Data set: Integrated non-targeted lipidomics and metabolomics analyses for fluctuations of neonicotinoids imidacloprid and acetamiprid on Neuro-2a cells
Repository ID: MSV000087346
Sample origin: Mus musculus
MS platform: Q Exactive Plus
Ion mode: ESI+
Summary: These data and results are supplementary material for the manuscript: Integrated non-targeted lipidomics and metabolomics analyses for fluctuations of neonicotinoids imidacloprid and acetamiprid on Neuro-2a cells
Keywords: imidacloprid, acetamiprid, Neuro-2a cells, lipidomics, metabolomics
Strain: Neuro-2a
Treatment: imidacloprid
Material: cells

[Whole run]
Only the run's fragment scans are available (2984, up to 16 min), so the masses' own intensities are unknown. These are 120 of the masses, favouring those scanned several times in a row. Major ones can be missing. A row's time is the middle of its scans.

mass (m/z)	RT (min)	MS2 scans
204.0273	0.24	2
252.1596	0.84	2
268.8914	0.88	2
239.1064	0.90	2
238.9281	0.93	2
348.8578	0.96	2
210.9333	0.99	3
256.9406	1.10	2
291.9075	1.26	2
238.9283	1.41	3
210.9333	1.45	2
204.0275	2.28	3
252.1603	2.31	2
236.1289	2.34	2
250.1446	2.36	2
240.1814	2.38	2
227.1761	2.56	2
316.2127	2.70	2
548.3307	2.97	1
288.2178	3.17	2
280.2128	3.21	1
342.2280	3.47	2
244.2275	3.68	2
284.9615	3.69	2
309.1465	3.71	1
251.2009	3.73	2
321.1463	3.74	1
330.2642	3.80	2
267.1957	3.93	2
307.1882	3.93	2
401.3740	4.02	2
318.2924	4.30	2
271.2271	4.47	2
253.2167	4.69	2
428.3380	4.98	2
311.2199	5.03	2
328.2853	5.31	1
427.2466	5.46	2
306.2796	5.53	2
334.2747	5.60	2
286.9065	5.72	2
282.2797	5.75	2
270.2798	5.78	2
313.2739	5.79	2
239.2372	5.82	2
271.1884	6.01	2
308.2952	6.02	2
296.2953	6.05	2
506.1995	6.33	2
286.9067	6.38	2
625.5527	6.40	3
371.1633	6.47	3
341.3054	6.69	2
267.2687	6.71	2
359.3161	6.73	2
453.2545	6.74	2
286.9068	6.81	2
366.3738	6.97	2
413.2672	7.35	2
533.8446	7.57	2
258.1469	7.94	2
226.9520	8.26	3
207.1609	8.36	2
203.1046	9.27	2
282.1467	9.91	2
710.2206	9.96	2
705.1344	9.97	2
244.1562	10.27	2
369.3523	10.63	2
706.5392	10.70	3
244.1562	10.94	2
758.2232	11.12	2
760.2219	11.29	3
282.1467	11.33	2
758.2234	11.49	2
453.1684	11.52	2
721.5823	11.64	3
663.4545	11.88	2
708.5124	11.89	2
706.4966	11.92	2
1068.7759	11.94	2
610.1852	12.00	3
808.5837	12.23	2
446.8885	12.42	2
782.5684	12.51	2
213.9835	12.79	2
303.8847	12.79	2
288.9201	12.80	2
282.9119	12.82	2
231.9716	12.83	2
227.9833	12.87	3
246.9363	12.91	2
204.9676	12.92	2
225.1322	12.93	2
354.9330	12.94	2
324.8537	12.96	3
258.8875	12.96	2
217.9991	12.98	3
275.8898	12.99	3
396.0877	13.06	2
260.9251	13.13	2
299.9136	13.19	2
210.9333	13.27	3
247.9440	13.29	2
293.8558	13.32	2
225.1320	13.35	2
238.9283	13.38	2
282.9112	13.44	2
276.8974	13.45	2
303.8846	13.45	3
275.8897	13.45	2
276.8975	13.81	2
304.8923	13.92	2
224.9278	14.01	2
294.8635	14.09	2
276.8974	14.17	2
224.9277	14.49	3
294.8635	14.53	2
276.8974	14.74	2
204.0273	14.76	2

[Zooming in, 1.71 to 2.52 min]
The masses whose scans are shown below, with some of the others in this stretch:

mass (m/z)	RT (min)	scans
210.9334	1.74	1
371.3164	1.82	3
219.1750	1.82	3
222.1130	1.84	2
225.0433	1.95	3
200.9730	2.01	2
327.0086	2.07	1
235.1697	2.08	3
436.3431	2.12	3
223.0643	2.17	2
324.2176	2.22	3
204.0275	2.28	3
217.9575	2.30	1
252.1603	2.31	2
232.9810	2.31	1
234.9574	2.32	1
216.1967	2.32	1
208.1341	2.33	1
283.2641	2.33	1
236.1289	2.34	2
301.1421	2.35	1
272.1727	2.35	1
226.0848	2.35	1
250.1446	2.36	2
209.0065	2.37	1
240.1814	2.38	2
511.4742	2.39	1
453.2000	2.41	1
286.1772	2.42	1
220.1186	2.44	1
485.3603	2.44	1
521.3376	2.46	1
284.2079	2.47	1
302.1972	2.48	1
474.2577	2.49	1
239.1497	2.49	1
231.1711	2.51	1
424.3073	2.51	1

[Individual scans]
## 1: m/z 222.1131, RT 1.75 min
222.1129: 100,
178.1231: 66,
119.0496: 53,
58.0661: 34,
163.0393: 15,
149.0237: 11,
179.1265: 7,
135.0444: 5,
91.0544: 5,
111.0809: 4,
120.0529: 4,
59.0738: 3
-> Composition C12H16NO3+; not identified further. Estimated probability 1.00.
Peak formulas, by exact mass:
58.0661: C3H8N+
91.0544: C7H7+
111.0809: C7H11O+
119.0496: C8H7O+
135.0444: C8H7O2+ loss of C4H9NO
149.0237: C8H5O3+ loss of C4H11N
163.0393: C9H7O3+ loss of C3H9N
178.1231: C11H16NO+ loss of CO2
222.1129: precursor
Possible structures for C12H16NO3 [M]+ (probability):
C[N+](C)(C)CC(=O)c1ccc(C(=O)O)cc1 (in silico): 0.09
C[N+](C)(C)C(C(=O)O)C(=O)c1ccccc1 (in silico): 0.07
not listed: 0.84

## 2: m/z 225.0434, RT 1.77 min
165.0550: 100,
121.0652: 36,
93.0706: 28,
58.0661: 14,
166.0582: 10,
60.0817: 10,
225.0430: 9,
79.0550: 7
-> Low-mass fragments fit 121.0652 C8H9O+, 93.0706 C7H9+, 79.0550 C6H7+.

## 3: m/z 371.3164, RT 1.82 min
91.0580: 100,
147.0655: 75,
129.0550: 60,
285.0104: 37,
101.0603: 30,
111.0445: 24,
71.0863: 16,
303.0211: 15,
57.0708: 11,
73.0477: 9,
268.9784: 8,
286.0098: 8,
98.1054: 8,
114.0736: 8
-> Composition C22H43O4+; not identified further. Estimated probability 1.00. Class: Fatty Acyls.
Peak formulas, by exact mass:
57.0708: C4H9+
71.0863: C5H11+
101.0603: C5H9O2+
111.0445: C6H7O2+
129.0550: C6H9O3+
147.0655: C6H11O4+

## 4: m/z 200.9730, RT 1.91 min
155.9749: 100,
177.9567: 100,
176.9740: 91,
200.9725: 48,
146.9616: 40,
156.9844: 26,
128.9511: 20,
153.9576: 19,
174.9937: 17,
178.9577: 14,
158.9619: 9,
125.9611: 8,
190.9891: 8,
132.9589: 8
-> Reads as inorganic or metal-containing ion. Estimated probability 0.80.

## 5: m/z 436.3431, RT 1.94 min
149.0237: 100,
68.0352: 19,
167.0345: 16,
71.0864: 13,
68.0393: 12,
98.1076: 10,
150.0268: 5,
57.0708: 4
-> Likely formula C26H42O4 ([M+NH4]+, ion C26H46NO4+). Estimated probability 0.90. Class: Benzene and substituted derivatives.
Peak formulas, by exact mass:
57.0708: C4H9+
71.0864: C5H11+
149.0237: C8H5O3+
167.0345: C8H7O4+
Possible structures for C26H42O4 [M+NH4]+ (probability):
Dinonyl phthalate, CCCCCCCCCOC(=O)c1ccccc1C(=O)OCCCCCCCCC: 0.11
Octyl decyl phthalate, CCCCCCCCCCOC(=O)c1ccccc1C(=O)OCCCCCCCC: 0.05
1-O-heptyl 2-O-undecyl benzene-1,2-dicarboxylate, CCCCCCCCCCCOC(=O)c1ccccc1C(=O)OCCCCCCC: 0.04
bis(2-ethylheptyl) benzene-1,2-dicarboxylate, CCCCCC(CC)COC(=O)c1ccccc1C(=O)OCC(CC)CCCCC: 0.03
not listed: 0.77

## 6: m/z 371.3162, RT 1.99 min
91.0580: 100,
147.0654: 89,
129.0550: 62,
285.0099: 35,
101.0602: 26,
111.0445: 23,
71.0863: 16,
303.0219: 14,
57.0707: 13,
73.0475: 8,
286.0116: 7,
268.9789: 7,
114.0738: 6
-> Composition C22H43O4+; not identified further. Estimated probability 1.00. Class: Fatty Acyls.
Peak formulas, by exact mass:
57.0707: C4H9+
71.0863: C5H11+
101.0602: C5H9O2+
111.0445: C6H7O2+
129.0550: C6H9O3+
147.0654: C6H11O4+

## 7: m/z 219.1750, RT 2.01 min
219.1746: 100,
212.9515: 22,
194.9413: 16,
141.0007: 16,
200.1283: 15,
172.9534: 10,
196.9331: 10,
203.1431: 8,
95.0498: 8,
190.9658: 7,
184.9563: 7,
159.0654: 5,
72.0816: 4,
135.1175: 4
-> Best ion formula, uncertain: C15H23O+.

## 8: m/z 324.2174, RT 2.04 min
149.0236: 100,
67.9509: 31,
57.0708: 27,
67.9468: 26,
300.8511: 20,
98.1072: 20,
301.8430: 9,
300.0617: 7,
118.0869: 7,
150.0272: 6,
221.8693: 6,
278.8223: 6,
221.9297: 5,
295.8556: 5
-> Likely formula C18H26O4 ([M+NH4]+, ion C18H30NO4+). Estimated probability 0.75. Class: Benzene and substituted derivatives.
Peak formulas, by exact mass:
57.0708: C4H9+
149.0236: C8H5O3+

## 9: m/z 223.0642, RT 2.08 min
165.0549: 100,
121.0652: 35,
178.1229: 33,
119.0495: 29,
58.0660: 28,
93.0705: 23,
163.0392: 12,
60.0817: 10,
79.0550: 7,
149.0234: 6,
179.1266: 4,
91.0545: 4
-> Low-mass fragments fit 121.0652 C8H9O+, 93.0705 C7H9+, 79.0550 C6H7+, 58.0660 C3H8N+.

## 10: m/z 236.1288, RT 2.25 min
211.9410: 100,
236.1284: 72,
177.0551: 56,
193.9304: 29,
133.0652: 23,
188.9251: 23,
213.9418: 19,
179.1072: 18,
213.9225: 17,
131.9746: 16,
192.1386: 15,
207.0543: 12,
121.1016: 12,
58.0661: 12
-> Best ion formula, uncertain: C13H18NO3+. This spectrum alone may not be enough to confirm it.

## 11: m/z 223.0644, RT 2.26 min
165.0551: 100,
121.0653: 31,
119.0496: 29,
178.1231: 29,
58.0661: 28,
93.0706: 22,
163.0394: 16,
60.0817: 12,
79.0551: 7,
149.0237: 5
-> Low-mass fragments fit 121.0653 C8H9O+, 93.0706 C7H9+, 79.0551 C6H7+, 58.0661 C3H8N+.

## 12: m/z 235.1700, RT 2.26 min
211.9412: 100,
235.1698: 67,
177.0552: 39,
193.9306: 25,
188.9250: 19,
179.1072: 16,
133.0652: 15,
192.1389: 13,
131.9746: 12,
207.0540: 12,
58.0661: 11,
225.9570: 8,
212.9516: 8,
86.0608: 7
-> Best ion formula, uncertain: C15H23O2+. A better scan would help confirm this. Much of the strong signal is not assigned to this ion.

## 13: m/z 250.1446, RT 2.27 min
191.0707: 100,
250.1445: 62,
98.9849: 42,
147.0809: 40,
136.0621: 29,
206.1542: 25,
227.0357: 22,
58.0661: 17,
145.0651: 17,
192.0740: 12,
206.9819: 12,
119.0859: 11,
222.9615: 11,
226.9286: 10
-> Mass differences fit CO2 to 206.1542, C3H9N to 191.0707. Low-mass fragments fit 119.0859 C9H11+, 58.0661 C3H8N+.

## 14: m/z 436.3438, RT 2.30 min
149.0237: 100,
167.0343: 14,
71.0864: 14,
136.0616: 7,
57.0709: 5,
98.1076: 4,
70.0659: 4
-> Likely formula C26H42O4 ([M+NH4]+, ion C26H46NO4+). Estimated probability 0.91. Class: Benzene and substituted derivatives.
Peak formulas, by exact mass:
57.0709: C4H9+
71.0864: C5H11+
149.0237: C8H5O3+
167.0343: C8H7O4+
Possible structures for C26H42O4 [M+NH4]+ (probability):
Dinonyl phthalate, CCCCCCCCCOC(=O)c1ccccc1C(=O)OCCCCCCCCC: 0.11
Octyl decyl phthalate, CCCCCCCCCCOC(=O)c1ccccc1C(=O)OCCCCCCCC: 0.05
1-O-heptyl 2-O-undecyl benzene-1,2-dicarboxylate, CCCCCCCCCCCOC(=O)c1ccccc1C(=O)OCCCCCCC: 0.04
bis(2-ethylheptyl) benzene-1,2-dicarboxylate, CCCCCC(CC)COC(=O)c1ccccc1C(=O)OCC(CC)CCCCC: 0.03
not listed: 0.77

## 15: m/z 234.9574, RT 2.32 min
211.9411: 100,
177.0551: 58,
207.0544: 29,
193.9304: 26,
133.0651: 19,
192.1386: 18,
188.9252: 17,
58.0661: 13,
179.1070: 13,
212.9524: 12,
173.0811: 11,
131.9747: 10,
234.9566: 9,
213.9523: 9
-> Reads as inorganic or metal-containing ion. A better scan would help confirm this. Estimated probability 0.78.

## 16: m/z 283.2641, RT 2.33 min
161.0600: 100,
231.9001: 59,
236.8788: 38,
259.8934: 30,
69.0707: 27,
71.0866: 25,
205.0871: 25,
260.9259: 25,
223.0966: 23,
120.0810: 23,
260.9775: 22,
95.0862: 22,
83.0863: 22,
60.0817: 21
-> Low-mass fragments fit 95.0862 C7H11+, 83.0863 C6H11+, 71.0866 C5H11+, 69.0707 C5H9+, 60.0817 C3H10N+.

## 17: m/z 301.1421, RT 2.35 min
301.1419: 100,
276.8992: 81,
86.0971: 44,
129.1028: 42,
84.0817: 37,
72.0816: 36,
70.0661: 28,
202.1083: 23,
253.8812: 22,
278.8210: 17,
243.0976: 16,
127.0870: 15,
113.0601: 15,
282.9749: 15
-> Low-mass fragments fit 129.1028 C6H13N2O+, 127.0870 C6H11N2O+, 113.0601 C6H9O2+, 86.0971 C5H12N+, 84.0817 C5H10N+, 72.0816 C4H10N+, 70.0661 C4H8N+. Often a marker: 86.0971 (leucine or isoleucine immonium), 84.0817 (lysine or pipecolate immonium), 70.0661 (proline immonium); isomers are possible.

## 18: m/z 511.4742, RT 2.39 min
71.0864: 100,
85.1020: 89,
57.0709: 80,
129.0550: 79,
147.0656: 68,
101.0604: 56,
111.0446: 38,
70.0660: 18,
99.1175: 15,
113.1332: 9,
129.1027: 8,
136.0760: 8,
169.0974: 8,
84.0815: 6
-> Low-mass fragments fit 129.1027 C6H13N2O+, 129.0550 C6H9O3+, 113.1332 C8H17+, 111.0446 C6H7O2+, 101.0604 C5H9O2+, 99.1175 C7H15+, 85.1020 C6H13+, 84.0815 C5H10N+, 71.0864 C5H11+, 70.0660 C4H8N+, 57.0709 C4H9+. Often a marker: 70.0660 (proline immonium); isomers are possible.

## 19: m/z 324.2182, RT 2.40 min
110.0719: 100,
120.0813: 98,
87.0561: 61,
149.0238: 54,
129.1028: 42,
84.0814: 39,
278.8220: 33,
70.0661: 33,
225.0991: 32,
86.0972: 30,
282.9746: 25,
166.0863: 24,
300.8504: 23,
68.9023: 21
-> Best ion formula, uncertain: C18H30NO4+. A better scan would help confirm this.

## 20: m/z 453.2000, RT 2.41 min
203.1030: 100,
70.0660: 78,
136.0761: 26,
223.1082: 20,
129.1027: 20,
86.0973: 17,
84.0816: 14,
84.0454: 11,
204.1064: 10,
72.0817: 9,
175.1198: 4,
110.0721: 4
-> Candidate ion formulas, none certain: C21H25N8O4+, score 0.12. Low-mass fragments fit 129.1027 C6H13N2O+, 86.0973 C5H12N+, 84.0816 C5H10N+, 84.0454 C4H6NO+, 72.0817 C4H10N+, 70.0660 C4H8N+. Often a marker: 86.0973 (leucine or isoleucine immonium), 70.0660 (proline immonium); isomers are possible.

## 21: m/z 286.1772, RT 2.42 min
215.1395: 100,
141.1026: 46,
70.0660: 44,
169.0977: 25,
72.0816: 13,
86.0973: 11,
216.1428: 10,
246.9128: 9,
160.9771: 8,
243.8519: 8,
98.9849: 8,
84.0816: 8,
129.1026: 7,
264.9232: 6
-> Tentatively Ala-Pro-Val, CC(N)C(=O)N1CCCC1C(=O)NC(C(=O)O)C(C)C or a related isomer (C13H23N3O4, [M+H]+). Estimated probability 0.59.
Peak formulas, by exact mass:
70.0660: C4H8N+
72.0816: C4H10N+
84.0816: C5H10N+
86.0973: C5H12N+
129.1026: C6H13N2O+
141.1026: C7H13N2O+
169.0977: C8H13N2O2+
215.1395: C10H19N2O3+ loss of C3H5NO

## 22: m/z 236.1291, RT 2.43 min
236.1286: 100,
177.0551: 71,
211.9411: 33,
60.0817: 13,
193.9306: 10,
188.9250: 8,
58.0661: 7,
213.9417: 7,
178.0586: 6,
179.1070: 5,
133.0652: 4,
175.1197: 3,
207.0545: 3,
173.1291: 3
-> Mass differences fit C3H9N to 177.0551. Low-mass fragments fit 60.0817 C3H10N+, 58.0661 C3H8N+.

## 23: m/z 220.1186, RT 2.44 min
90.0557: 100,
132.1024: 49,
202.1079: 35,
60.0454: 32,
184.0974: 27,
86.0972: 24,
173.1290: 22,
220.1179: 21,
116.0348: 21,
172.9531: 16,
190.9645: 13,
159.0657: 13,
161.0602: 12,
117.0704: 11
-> Level 3: C9H17NO5 | [M+H]+ | pantothenic acid or isomer | CC(C)(CO)C(O)C(=O)NCCC(=O)O. Compound class: Organic oxygen compounds / Organooxygen compounds.
Peak formulas, by exact mass:
86.0972: C5H12N+
90.0557: C3H8NO2+
116.0348: C4H6NO3+
184.0974: C9H14NO3+ loss of 2 H2O
202.1079: C9H16NO4+ loss of H2O
220.1179: precursor

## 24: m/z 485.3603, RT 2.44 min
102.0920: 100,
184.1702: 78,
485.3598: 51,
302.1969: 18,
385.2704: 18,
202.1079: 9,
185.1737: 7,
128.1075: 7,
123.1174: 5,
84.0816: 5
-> Likely formula C26H48N2O6 ([M+H]+, ion C26H49N2O6+). Estimated probability 0.98. Class: Piperidines.
Peak formulas, by exact mass:
84.0816: C5H10N+
102.0920: C5H12NO+
123.1174: C9H15+
128.1075: C7H14NO+
184.1702: C11H22NO+
202.1079: C9H16NO4+
302.1969: C15H28NO5+
385.2704: C20H37N2O5+
485.3598: precursor
Possible structures for C26H48N2O6 [M+H]+ (probability):
CC1(C)CC(OC(=O)CCC(=O)OC2CC(C)(C)N(CCO)C(C)(C)C2)CC(C)(C)N1CCO: 0.49
CCON1C(C)(C)CC(OC(=O)CCC(=O)OC2CC(C)(C)N(OCC)C(C)(C)C2)CC1(C)C: 0.05
not listed: 0.46

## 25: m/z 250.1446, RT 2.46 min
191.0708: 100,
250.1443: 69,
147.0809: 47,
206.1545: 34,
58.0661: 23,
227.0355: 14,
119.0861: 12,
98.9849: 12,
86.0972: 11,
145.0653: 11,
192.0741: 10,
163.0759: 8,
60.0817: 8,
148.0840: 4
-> Candidate ion formulas, none certain: C14H20NO3+, score 0.74. Top candidate: [M+H]+ of C14H19NO3. Assuming C14H20NO3+: assigned ions: 206.1545 C13H20NO+, 191.0708 C11H11O3+, 163.0759 C10H11O2+, 147.0809 C10H11O+, 145.0653 C10H9O+, 119.0861 C9H11+, 86.0972 C5H12N+, 60.0817 C3H10N+, 58.0661 C3H8N+. Mass differences fit CO2 to 206.1545, C3H9N to 191.0708.

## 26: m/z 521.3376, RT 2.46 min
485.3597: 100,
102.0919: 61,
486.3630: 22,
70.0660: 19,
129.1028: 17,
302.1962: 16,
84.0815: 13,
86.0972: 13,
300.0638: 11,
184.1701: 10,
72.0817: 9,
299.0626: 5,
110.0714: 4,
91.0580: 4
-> Low-mass fragments fit 129.1028 C6H13N2O+, 102.0919 C5H12NO+, 86.0972 C5H12N+, 84.0815 C5H10N+, 72.0817 C4H10N+, 70.0660 C4H8N+. Often a marker: 70.0660 (proline immonium); isomers are possible.

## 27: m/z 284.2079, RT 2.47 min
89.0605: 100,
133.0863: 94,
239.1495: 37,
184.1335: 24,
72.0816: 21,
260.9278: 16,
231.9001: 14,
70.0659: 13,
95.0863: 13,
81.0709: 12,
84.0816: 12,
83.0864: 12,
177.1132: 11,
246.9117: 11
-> Composition C12H30NO6+; not identified further. Estimated probability 0.90. Class: Organooxygen compounds. A better scan would help confirm this.
Peak formulas, by exact mass:
81.0709: C6H9+
83.0864: C6H11+
89.0605: C4H9O2+
95.0863: C7H11+
133.0863: C6H13O3+
184.1335: C10H18NO2+
239.1495: C10H23O6+ loss of C2H7N

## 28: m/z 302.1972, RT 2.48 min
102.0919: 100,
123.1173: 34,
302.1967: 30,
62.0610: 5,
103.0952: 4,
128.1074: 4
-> [M+H]+ of C15H27NO5; best candidate, uncertain: CC1(C)CC(OC(=O)CCC(=O)O)CC(C)(C)N1CCO. Estimated probability 0.66.
Peak formulas, by exact mass:
62.0610: C2H8NO+
102.0919: C5H12NO+
123.1173: C9H15+
128.1074: C7H14NO+
302.1967: precursor
Possible structures for C15H27NO5 [M+H]+ (probability):
CC1(C)CC(OC(=O)CCC(=O)O)CC(C)(C)N1CCO: 0.66
CC1(C)CC(O)CC(C)(C)N1CCOC(=O)CCC(=O)O: 0.05
CCON1C(C)(C)CC(OC(=O)CCC(=O)O)CC1(C)C: 0.04
CC(O)N1C(C)(C)CC(OC(=O)CCC(=O)O)CC1(C)C: 0.03
not listed: 0.22

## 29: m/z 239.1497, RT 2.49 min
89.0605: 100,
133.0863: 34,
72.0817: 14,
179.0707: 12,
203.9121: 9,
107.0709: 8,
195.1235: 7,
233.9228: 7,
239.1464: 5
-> Tentatively pentaethylene glycol, OCCOCCOCCOCCOCCO or a related isomer (C10H22O6, [M+H]+). Estimated probability 0.58.
Peak formulas, by exact mass:
89.0605: C4H9O2+
107.0709: C4H11O3+
133.0863: C6H13O3+
195.1235: C8H19O5+ loss of C2H4O
Possible structures for C10H22O6 [M+H]+ (probability):
pentaethylene glycol, OCCOCCOCCOCCOCCO: 0.45
2-[2-[1-[2-(2-hydroxyethoxy)ethoxy]ethoxy]ethoxy]ethanol, CC(OCCOCCO)OCCOCCO: 0.03
not listed: 0.52

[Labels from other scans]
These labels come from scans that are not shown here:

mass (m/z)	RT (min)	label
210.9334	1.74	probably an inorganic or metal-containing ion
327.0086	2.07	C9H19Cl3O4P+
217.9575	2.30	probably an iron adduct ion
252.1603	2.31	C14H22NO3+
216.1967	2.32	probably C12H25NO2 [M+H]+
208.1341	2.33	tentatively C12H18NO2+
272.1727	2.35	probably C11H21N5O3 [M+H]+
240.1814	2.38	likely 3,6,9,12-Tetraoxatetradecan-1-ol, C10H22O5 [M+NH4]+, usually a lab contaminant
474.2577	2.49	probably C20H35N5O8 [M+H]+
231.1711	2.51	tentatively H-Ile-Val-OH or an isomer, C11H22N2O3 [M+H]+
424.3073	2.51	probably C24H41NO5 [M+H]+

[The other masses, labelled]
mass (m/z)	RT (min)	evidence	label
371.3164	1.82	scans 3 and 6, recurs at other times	C22H43O4+ (perhaps background, or a peak's tail)
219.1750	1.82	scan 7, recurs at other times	tentatively C15H23O+ (perhaps background, or a peak's tail)
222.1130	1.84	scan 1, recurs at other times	C12H16NO3+ (perhaps background, or a peak's tail)
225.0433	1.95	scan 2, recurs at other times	unassigned (perhaps background, or a peak's tail)
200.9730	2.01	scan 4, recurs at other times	probably an inorganic or metal-containing ion (perhaps background, or a peak's tail)
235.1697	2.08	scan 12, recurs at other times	tentatively C15H23O2+ (the spectrum may be mixed) (perhaps background, or a peak's tail)
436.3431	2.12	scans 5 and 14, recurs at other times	probably C26H42O4 [M+NH4]+ (perhaps background, or a peak's tail)
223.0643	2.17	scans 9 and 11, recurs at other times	unassigned (perhaps background, or a peak's tail)
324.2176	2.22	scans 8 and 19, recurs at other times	probably C18H26O4 [M+NH4]+ (perhaps background, or a peak's tail)
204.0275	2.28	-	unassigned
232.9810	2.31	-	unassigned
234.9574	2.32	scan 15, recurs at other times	probably an inorganic or metal-containing ion (perhaps background, or a peak's tail)
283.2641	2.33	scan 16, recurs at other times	unassigned (perhaps background, or a peak's tail)
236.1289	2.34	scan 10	tentatively C13H18NO3+
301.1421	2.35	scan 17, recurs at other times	unassigned (perhaps background, or a peak's tail)
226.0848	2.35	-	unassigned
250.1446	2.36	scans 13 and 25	unassigned
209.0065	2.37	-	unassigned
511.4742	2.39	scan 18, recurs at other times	unassigned (perhaps background, or a peak's tail)
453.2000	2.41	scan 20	unassigned
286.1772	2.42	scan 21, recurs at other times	tentatively Ala-Pro-Val or an isomer, C13H23N3O4 [M+H]+ (perhaps background, or a peak's tail)
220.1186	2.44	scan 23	tentatively pantothenic acid or an isomer, C9H17NO5 [M+H]+
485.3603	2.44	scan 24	probably C26H48N2O6 [M+H]+
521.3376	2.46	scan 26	unassigned
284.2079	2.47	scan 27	probably C12H30NO6+, in a PEG-type series, so probably a contaminant
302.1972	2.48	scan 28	tentatively CC1(C)CC(OC(=O)CCC(=O)O)CC(C)(C)N1CCO, C15H27NO5 [M+H]+, usually a lab contaminant
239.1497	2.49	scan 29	tentatively pentaethylene glycol or an isomer, C10H22O6 [M+H]+, usually a lab contaminant